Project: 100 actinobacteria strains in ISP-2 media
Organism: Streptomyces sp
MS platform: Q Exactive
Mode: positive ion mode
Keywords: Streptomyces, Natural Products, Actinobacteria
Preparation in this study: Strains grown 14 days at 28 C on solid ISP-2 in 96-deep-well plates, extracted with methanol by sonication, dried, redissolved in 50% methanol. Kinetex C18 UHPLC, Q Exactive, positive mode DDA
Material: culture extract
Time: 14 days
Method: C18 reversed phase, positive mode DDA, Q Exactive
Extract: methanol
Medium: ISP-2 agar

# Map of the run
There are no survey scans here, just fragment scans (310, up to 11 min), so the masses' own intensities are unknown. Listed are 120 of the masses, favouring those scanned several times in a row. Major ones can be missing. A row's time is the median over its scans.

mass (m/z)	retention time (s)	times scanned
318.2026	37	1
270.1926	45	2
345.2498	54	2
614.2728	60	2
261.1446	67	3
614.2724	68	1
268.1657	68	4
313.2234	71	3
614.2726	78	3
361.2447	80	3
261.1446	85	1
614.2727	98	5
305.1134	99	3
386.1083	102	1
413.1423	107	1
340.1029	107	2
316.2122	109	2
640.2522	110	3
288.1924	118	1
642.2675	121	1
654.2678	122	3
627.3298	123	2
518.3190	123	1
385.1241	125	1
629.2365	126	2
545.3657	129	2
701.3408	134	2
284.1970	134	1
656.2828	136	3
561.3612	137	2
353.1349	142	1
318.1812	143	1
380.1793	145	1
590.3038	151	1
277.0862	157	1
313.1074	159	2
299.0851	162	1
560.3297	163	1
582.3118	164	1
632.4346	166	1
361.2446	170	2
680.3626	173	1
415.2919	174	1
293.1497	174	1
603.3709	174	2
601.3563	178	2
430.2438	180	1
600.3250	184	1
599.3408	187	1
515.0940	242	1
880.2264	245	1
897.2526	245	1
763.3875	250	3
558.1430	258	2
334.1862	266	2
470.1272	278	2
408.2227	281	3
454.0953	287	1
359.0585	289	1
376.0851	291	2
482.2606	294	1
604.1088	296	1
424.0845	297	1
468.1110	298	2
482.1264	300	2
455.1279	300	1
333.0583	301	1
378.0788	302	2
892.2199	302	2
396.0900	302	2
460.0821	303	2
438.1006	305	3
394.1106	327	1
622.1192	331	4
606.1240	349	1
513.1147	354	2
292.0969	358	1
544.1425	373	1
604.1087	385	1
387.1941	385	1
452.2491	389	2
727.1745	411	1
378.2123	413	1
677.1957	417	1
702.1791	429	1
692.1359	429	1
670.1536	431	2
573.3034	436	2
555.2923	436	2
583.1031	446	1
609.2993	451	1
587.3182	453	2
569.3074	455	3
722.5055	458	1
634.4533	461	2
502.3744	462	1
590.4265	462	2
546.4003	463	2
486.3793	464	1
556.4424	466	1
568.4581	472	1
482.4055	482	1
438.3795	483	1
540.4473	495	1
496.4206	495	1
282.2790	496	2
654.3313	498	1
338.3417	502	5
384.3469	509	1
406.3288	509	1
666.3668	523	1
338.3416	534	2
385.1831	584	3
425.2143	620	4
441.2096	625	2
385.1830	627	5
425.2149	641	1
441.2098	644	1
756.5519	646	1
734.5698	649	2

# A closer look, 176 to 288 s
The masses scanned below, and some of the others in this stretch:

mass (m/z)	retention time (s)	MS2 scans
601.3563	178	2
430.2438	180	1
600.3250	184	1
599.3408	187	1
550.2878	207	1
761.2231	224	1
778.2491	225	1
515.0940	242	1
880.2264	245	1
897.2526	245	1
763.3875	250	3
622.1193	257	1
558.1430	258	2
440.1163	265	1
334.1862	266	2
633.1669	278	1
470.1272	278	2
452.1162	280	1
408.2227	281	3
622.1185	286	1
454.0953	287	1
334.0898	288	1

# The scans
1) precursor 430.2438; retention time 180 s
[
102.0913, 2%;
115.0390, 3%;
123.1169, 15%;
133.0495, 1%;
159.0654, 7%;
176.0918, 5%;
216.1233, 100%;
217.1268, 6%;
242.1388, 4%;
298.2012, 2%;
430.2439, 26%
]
Likely COC(=O)CCC(=O)OCCN1C(C)(C)CC(OC(=O)CCC(=O)OC)CC1(C)C (C21H35NO8, [M+H]+). Class: Carboxylic acids and derivatives.
Possible structures for C21H35NO8 [M+H]+ (probability):
COC(=O)CCC(=O)OCCN1C(C)(C)CC(OC(=O)CCC(=O)OC)CC1(C)C (0.78)
something else (0.22)
Peak assignments:
430.2439 precursor
216.1233 C10H18NO4+
176.0918 C7H14NO4+
159.0654 C7H11O4+ from *CCOC(=O)CCC(=O)OC
123.1169 C9H15+

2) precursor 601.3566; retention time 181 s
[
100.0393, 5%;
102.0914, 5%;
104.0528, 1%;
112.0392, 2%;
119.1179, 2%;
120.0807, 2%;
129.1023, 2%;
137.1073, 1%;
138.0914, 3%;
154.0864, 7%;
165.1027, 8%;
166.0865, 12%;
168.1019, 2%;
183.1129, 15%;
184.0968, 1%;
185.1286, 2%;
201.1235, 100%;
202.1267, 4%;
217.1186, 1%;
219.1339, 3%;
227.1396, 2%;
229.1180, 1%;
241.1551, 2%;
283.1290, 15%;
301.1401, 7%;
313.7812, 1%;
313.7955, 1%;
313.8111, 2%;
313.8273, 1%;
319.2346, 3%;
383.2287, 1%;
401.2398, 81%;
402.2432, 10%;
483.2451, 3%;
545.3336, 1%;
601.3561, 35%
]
Level 2: deferrioxamine E | C27H48N6O9 | [M+H]+ | C1CC(=O)NCCCCCN(O)C(=O)CCC(=O)NCCCCCN(O)C(=O)CCC(=O)NCCCCCN(O)C1=O. Belongs to Phenylpropanoids and polyketides / Macrolactams.
Peak assignments:
601.3561 precursor
483.2451 C22H35N4O8+
401.2398 C18H33N4O6+
319.2346 C14H31N4O4+
219.1339 C9H19N2O4+
201.1235 C9H17N2O3+
183.1129 C9H15N2O2+
168.1019 C9H14NO2+
166.0865 C9H12NO2+
165.1027 C9H13N2O+
154.0864 C8H12NO2+
138.0914 C8H12NO+
112.0392 C5H6NO2+
102.0914 C5H12NO+
100.0393 C4H6NO2+

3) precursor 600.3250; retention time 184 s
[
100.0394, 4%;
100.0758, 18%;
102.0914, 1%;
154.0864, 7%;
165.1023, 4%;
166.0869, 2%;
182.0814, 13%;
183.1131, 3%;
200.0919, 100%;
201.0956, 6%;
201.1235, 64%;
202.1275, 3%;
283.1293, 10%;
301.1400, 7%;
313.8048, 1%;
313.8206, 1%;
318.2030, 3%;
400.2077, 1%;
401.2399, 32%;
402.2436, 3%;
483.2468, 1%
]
Small ions: 154.0864 C8H12NO2+, 100.0758 C5H10NO+.

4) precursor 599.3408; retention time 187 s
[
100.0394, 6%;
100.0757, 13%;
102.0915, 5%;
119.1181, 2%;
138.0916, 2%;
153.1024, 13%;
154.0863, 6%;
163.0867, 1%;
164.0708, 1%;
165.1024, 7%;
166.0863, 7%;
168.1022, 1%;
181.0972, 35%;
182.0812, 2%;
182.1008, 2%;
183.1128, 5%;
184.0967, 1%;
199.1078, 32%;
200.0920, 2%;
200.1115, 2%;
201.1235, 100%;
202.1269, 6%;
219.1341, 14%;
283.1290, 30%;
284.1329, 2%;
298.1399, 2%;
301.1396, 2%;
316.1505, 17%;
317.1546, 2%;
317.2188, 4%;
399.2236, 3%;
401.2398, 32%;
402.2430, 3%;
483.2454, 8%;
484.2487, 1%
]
Likely formula C27H46N6O9 ([M+H]+, ion C27H47N6O9+). Class: Macrolactams.
Possible structures for C27H46N6O9 [M+H]+ (probability):
O=C1CCC(=O)N(O)CCCCCNC(=O)CCC(=O)N(O)CCCCCNC(=O)CCC(=O)N(O)CCCC=CN1 (in silico) (0.15)
something else (0.85)
Peak assignments:
483.2454 C22H35N4O8+
401.2398 C18H33N4O6+
316.1505 C13H22N3O6+
201.1235 C9H17N2O3+
199.1078 C9H15N2O3+
183.1128 C9H15N2O2+
181.0972 C9H13N2O2+
166.0863 C9H12NO2+
165.1024 C9H13N2O+
154.0863 C8H12NO2+
153.1024 C8H13N2O+
102.0915 C5H12NO+
100.0757 C5H10NO+
100.0394 C4H6NO2+

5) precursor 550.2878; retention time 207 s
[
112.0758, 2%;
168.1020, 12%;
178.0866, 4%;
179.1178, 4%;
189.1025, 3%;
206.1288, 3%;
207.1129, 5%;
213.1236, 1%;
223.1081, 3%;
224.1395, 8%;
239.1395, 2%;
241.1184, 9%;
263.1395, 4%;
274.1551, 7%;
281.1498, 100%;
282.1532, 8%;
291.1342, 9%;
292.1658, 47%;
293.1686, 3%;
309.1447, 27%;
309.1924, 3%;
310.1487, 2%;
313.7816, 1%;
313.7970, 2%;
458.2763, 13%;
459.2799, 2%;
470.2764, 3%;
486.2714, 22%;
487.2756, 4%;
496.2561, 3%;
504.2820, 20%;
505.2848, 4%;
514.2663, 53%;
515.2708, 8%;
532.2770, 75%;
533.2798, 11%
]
Precursor loses H2O to 532.2770, 2 H2O to 514.2663, CH2O2 to 504.2820, CH2O2 + H2O to 486.2714.

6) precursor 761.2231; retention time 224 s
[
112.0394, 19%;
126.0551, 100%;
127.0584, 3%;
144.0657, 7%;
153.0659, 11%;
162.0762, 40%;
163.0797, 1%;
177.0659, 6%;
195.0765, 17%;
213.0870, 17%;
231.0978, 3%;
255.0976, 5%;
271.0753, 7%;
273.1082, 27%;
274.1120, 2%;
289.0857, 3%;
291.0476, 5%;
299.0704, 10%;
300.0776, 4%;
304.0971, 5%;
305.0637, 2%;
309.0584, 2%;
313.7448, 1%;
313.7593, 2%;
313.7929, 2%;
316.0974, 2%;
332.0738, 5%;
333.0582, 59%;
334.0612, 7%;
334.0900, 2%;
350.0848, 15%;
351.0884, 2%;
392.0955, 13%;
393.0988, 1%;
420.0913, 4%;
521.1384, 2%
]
Small ions: 153.0659 C7H9N2O2+, 144.0657 C6H10NO3+, 126.0551 C6H8NO2+, 112.0394 C5H6NO2+.

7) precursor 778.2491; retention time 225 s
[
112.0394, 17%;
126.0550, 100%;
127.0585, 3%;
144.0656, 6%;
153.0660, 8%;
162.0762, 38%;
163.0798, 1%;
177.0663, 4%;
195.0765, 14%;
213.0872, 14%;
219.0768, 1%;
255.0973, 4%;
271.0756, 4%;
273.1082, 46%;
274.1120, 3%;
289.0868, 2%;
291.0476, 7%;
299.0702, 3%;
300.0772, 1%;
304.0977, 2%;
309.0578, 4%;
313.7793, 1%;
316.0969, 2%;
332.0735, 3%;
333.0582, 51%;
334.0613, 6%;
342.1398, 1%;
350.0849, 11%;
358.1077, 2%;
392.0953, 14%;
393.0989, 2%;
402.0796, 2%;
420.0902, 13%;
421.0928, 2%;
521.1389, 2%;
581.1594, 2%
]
Small ions: 153.0660 C7H9N2O2+, 144.0656 C6H10NO3+, 126.0550 C6H8NO2+, 112.0394 C5H6NO2+.

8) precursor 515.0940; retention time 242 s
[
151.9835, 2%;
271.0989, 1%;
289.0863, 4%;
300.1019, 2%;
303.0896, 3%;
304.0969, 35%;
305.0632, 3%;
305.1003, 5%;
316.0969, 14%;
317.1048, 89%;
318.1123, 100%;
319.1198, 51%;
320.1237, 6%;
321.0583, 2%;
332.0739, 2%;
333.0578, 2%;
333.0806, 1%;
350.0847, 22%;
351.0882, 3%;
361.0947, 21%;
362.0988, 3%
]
Formula candidates: C24H23N2O7S2+, score 0.13.

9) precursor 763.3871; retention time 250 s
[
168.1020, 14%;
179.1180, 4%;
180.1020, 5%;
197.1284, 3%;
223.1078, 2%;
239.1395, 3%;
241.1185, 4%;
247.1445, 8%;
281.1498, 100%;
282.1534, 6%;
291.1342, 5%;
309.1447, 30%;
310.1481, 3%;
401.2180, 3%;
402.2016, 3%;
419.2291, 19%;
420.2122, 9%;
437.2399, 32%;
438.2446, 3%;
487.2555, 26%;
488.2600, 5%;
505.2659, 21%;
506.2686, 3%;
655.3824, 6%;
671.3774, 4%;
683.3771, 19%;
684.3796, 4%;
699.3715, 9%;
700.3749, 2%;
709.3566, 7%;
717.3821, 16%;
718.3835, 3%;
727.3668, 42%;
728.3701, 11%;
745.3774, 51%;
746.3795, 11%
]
Precursor loses H2O to 745.3774, 2 H2O to 727.3668, CH2O2 to 717.3821.

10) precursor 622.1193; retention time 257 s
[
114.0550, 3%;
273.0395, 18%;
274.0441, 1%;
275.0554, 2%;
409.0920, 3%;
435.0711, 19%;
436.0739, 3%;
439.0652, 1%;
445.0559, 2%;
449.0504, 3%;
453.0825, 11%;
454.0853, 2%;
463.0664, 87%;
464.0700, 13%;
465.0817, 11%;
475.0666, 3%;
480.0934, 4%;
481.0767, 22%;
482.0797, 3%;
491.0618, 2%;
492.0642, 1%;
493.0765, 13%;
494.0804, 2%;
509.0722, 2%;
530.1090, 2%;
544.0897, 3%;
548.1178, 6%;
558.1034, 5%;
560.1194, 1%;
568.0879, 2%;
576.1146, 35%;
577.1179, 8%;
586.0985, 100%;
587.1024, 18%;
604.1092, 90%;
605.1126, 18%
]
Likely formula C30H23NO14 ([M+H]+, ion C30H24NO14+).
Peak assignments:
604.1092 C30H22NO13+
586.0985 C30H20NO12+
576.1146 C29H22NO12+
558.1034 C29H20NO11+
548.1178 C28H22NO11+
493.0765 C25H17O11+
481.0767 C24H17O11+
465.0817 C24H17O10+
463.0664 C24H15O10+
453.0825 C23H17O10+
435.0711 C23H15O9+
273.0395 C14H9O6+

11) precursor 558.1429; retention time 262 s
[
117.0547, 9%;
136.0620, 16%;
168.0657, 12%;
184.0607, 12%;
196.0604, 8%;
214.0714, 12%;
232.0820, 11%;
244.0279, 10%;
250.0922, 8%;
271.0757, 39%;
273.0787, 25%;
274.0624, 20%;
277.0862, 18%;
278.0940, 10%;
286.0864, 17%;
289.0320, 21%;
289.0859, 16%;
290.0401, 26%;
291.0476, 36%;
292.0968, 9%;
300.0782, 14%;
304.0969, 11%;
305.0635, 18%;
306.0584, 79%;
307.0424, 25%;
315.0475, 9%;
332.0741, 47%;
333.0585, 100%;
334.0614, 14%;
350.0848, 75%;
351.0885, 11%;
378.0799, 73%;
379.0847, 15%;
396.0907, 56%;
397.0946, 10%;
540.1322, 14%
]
Precursor loses H2O to 540.1322, C6H10O5 to 396.0907, C6H12O6 to 378.0799. Formula candidates: C21H29NNaO15+, score 0.66; C27H28NO10S+, score 0.32. If right, neutral C21H29NO15, [M+Na]+. Under C21H29NNaO15+: fragment formulas: 540.1322 C21H27NNaO14+, 378.0799 C15H17NNaO9+, 350.0848 C14H17NNaO8+, 333.0585 C14H14NaO8+, 332.0741 C14H15NNaO7+, 315.0475 C14H12NaO7+, 307.0424 C12H12NaO8+, 306.0584 C12H13NNaO7+, 305.0635 C13H14NaO7+, 304.0969 C19H14NO3+, 292.0968 C18H14NO3+, 291.0476 C12H12NaO7+, 289.0859 C19H13O3+, 289.0320 C12H10NaO7+, 286.0864 C19H12NO2+, 277.0862 C18H13O3+, 271.0757 C19H11O2+, 250.0922 C9H16NO7+, 232.0820 C9H14NO6+, 214.0714 C9H12NO5+, 196.0604 C9H10NO4+, 184.0607 C8H10NO4+, 168.0657 C8H10NO3+, 117.0547 C5H9O3+.

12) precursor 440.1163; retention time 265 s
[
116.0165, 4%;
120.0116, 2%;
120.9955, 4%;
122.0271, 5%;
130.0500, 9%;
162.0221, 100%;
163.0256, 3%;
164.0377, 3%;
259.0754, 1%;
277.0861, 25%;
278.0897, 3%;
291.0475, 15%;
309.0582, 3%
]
Tentative composition C23H22NO6S+.
Peak assignments:
291.0475 C18H11O2S+
277.0861 C18H13O3+
162.0221 C5H8NO3S+
130.0500 C5H8NO3+
122.0271 C3H8NO2S+
120.9955 C3H5O3S+
116.0165 C4H6NOS+

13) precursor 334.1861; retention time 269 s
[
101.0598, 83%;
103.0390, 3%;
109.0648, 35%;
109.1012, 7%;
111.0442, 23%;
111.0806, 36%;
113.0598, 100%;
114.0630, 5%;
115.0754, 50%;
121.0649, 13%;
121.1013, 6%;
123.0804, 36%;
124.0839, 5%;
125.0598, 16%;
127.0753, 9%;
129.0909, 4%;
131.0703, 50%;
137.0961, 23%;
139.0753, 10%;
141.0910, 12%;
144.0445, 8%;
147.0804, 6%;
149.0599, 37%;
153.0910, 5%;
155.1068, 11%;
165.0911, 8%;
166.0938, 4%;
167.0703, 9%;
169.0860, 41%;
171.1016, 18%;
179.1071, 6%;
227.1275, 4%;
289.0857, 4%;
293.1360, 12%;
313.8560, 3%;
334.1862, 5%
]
Likely formula C15H24O7 ([M+NH4]+, ion C15H28NO7+).
Peak assignments:
334.1862 precursor
179.1071 C11H15O2+
171.1016 C9H15O3+
169.0860 C9H13O3+
167.0703 C9H11O3+
165.0911 C10H13O2+
155.1068 C9H15O2+
153.0910 C9H13O2+
149.0599 C9H9O2+
147.0804 C10H11O+
141.0910 C8H13O2+
139.0753 C8H11O2+
137.0961 C9H13O+
131.0703 C6H11O3+
127.0753 C7H11O2+
125.0598 C7H9O2+
123.0804 C8H11O+
121.1013 C9H13+
121.0649 C8H9O+
115.0754 C6H11O2+
113.0598 C6H9O2+
111.0806 C7H11O+
111.0442 C6H7O2+
109.1012 C8H13+
109.0648 C7H9O+
101.0598 C5H9O2+

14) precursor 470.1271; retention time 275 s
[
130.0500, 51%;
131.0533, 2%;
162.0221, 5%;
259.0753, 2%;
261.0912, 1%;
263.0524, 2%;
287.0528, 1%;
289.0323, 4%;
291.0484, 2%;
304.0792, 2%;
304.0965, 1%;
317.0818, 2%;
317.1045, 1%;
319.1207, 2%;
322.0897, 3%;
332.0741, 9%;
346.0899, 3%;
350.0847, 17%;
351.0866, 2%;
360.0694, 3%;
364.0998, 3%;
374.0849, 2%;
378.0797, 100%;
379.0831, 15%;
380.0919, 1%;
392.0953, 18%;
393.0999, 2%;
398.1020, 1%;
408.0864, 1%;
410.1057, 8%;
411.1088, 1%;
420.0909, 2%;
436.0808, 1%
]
Formula candidates: C24H24NO7S+, score 0.70. Under C24H24NO7S+: assigned product ions: 410.1057 C22H20NO5S+, 392.0953 C22H18NO4S+, 378.0797 C21H16NO4S+, 350.0847 C20H16NO3S+, 332.0741 C20H14NO2S+, 162.0221 C5H8NO3S+, 130.0500 C5H8NO3+.

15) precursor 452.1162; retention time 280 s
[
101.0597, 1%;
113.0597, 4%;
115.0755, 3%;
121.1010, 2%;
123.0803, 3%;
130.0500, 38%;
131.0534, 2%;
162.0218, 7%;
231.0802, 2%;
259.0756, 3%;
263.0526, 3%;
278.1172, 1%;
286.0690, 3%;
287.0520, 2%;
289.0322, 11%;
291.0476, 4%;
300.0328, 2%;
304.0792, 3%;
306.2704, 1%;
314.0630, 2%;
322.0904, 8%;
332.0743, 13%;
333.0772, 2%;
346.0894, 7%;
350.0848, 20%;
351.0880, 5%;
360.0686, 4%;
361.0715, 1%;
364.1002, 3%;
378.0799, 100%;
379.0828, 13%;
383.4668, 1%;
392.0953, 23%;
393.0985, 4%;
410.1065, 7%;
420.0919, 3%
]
Precursor loses C2H4O2 to 392.0953. Small ions: 130.0500 C5H8NO3+. Formula candidates: C24H22NO6S+, score 0.33.

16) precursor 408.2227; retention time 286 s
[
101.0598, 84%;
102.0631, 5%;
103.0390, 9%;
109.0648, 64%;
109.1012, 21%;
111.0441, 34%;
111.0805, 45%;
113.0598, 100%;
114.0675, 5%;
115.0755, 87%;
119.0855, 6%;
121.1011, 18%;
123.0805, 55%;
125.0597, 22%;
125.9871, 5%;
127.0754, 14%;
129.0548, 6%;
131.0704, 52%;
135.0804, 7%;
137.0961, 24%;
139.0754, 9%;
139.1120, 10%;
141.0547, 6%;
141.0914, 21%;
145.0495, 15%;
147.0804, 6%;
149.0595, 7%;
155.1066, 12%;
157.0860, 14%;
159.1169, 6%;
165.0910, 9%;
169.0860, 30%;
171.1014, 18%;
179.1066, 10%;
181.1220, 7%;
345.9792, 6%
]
Likely formula C18H30O9 ([M+NH4]+, ion C18H34NO9+).
Peak assignments:
181.1220 C11H17O2+
179.1066 C11H15O2+
171.1014 C9H15O3+
169.0860 C9H13O3+
165.0910 C10H13O2+
159.1169 C12H15+
157.0860 C8H13O3+
155.1066 C9H15O2+
149.0595 C9H9O2+
147.0804 C10H11O+
145.0495 C6H9O4+
141.0914 C8H13O2+
141.0547 C7H9O3+
139.1120 C9H15O+
139.0754 C8H11O2+
137.0961 C9H13O+
135.0804 C9H11O+
131.0704 C6H11O3+
129.0548 C6H9O3+
127.0754 C7H11O2+
125.0597 C7H9O2+
123.0805 C8H11O+
121.1011 C9H13+
119.0855 C9H11+
115.0755 C6H11O2+
113.0598 C6H9O2+
111.0805 C7H11O+
111.0441 C6H7O2+
109.1012 C8H13+
109.0648 C7H9O+
103.0390 C4H7O3+
101.0598 C5H9O2+

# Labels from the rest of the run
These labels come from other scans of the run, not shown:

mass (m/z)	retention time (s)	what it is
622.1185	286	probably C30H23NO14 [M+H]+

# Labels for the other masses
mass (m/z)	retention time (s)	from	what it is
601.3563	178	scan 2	putatively deferrioxamine E, C27H48N6O9 [M+H]+
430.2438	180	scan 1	likely COC(=O)CCC(=O)OCCN1C(C)(C)CC(OC(=O)CCC(=O)OC)CC1(C)C, C21H35NO8 [M+H]+, usually a lab contaminant
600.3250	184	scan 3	unknown
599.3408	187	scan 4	probably C27H46N6O9 [M+H]+
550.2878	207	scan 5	unknown
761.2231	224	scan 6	unknown
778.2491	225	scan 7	unknown
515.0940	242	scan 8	unknown
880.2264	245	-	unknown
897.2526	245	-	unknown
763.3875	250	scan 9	unknown
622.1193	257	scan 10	probably C30H23NO14 [M+H]+
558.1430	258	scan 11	unknown
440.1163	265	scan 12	tentatively C23H22NO6S+
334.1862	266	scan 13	probably C15H24O7 [M+NH4]+
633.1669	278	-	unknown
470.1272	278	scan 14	unknown
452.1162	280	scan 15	unknown
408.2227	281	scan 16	probably C18H30O9 [M+NH4]+
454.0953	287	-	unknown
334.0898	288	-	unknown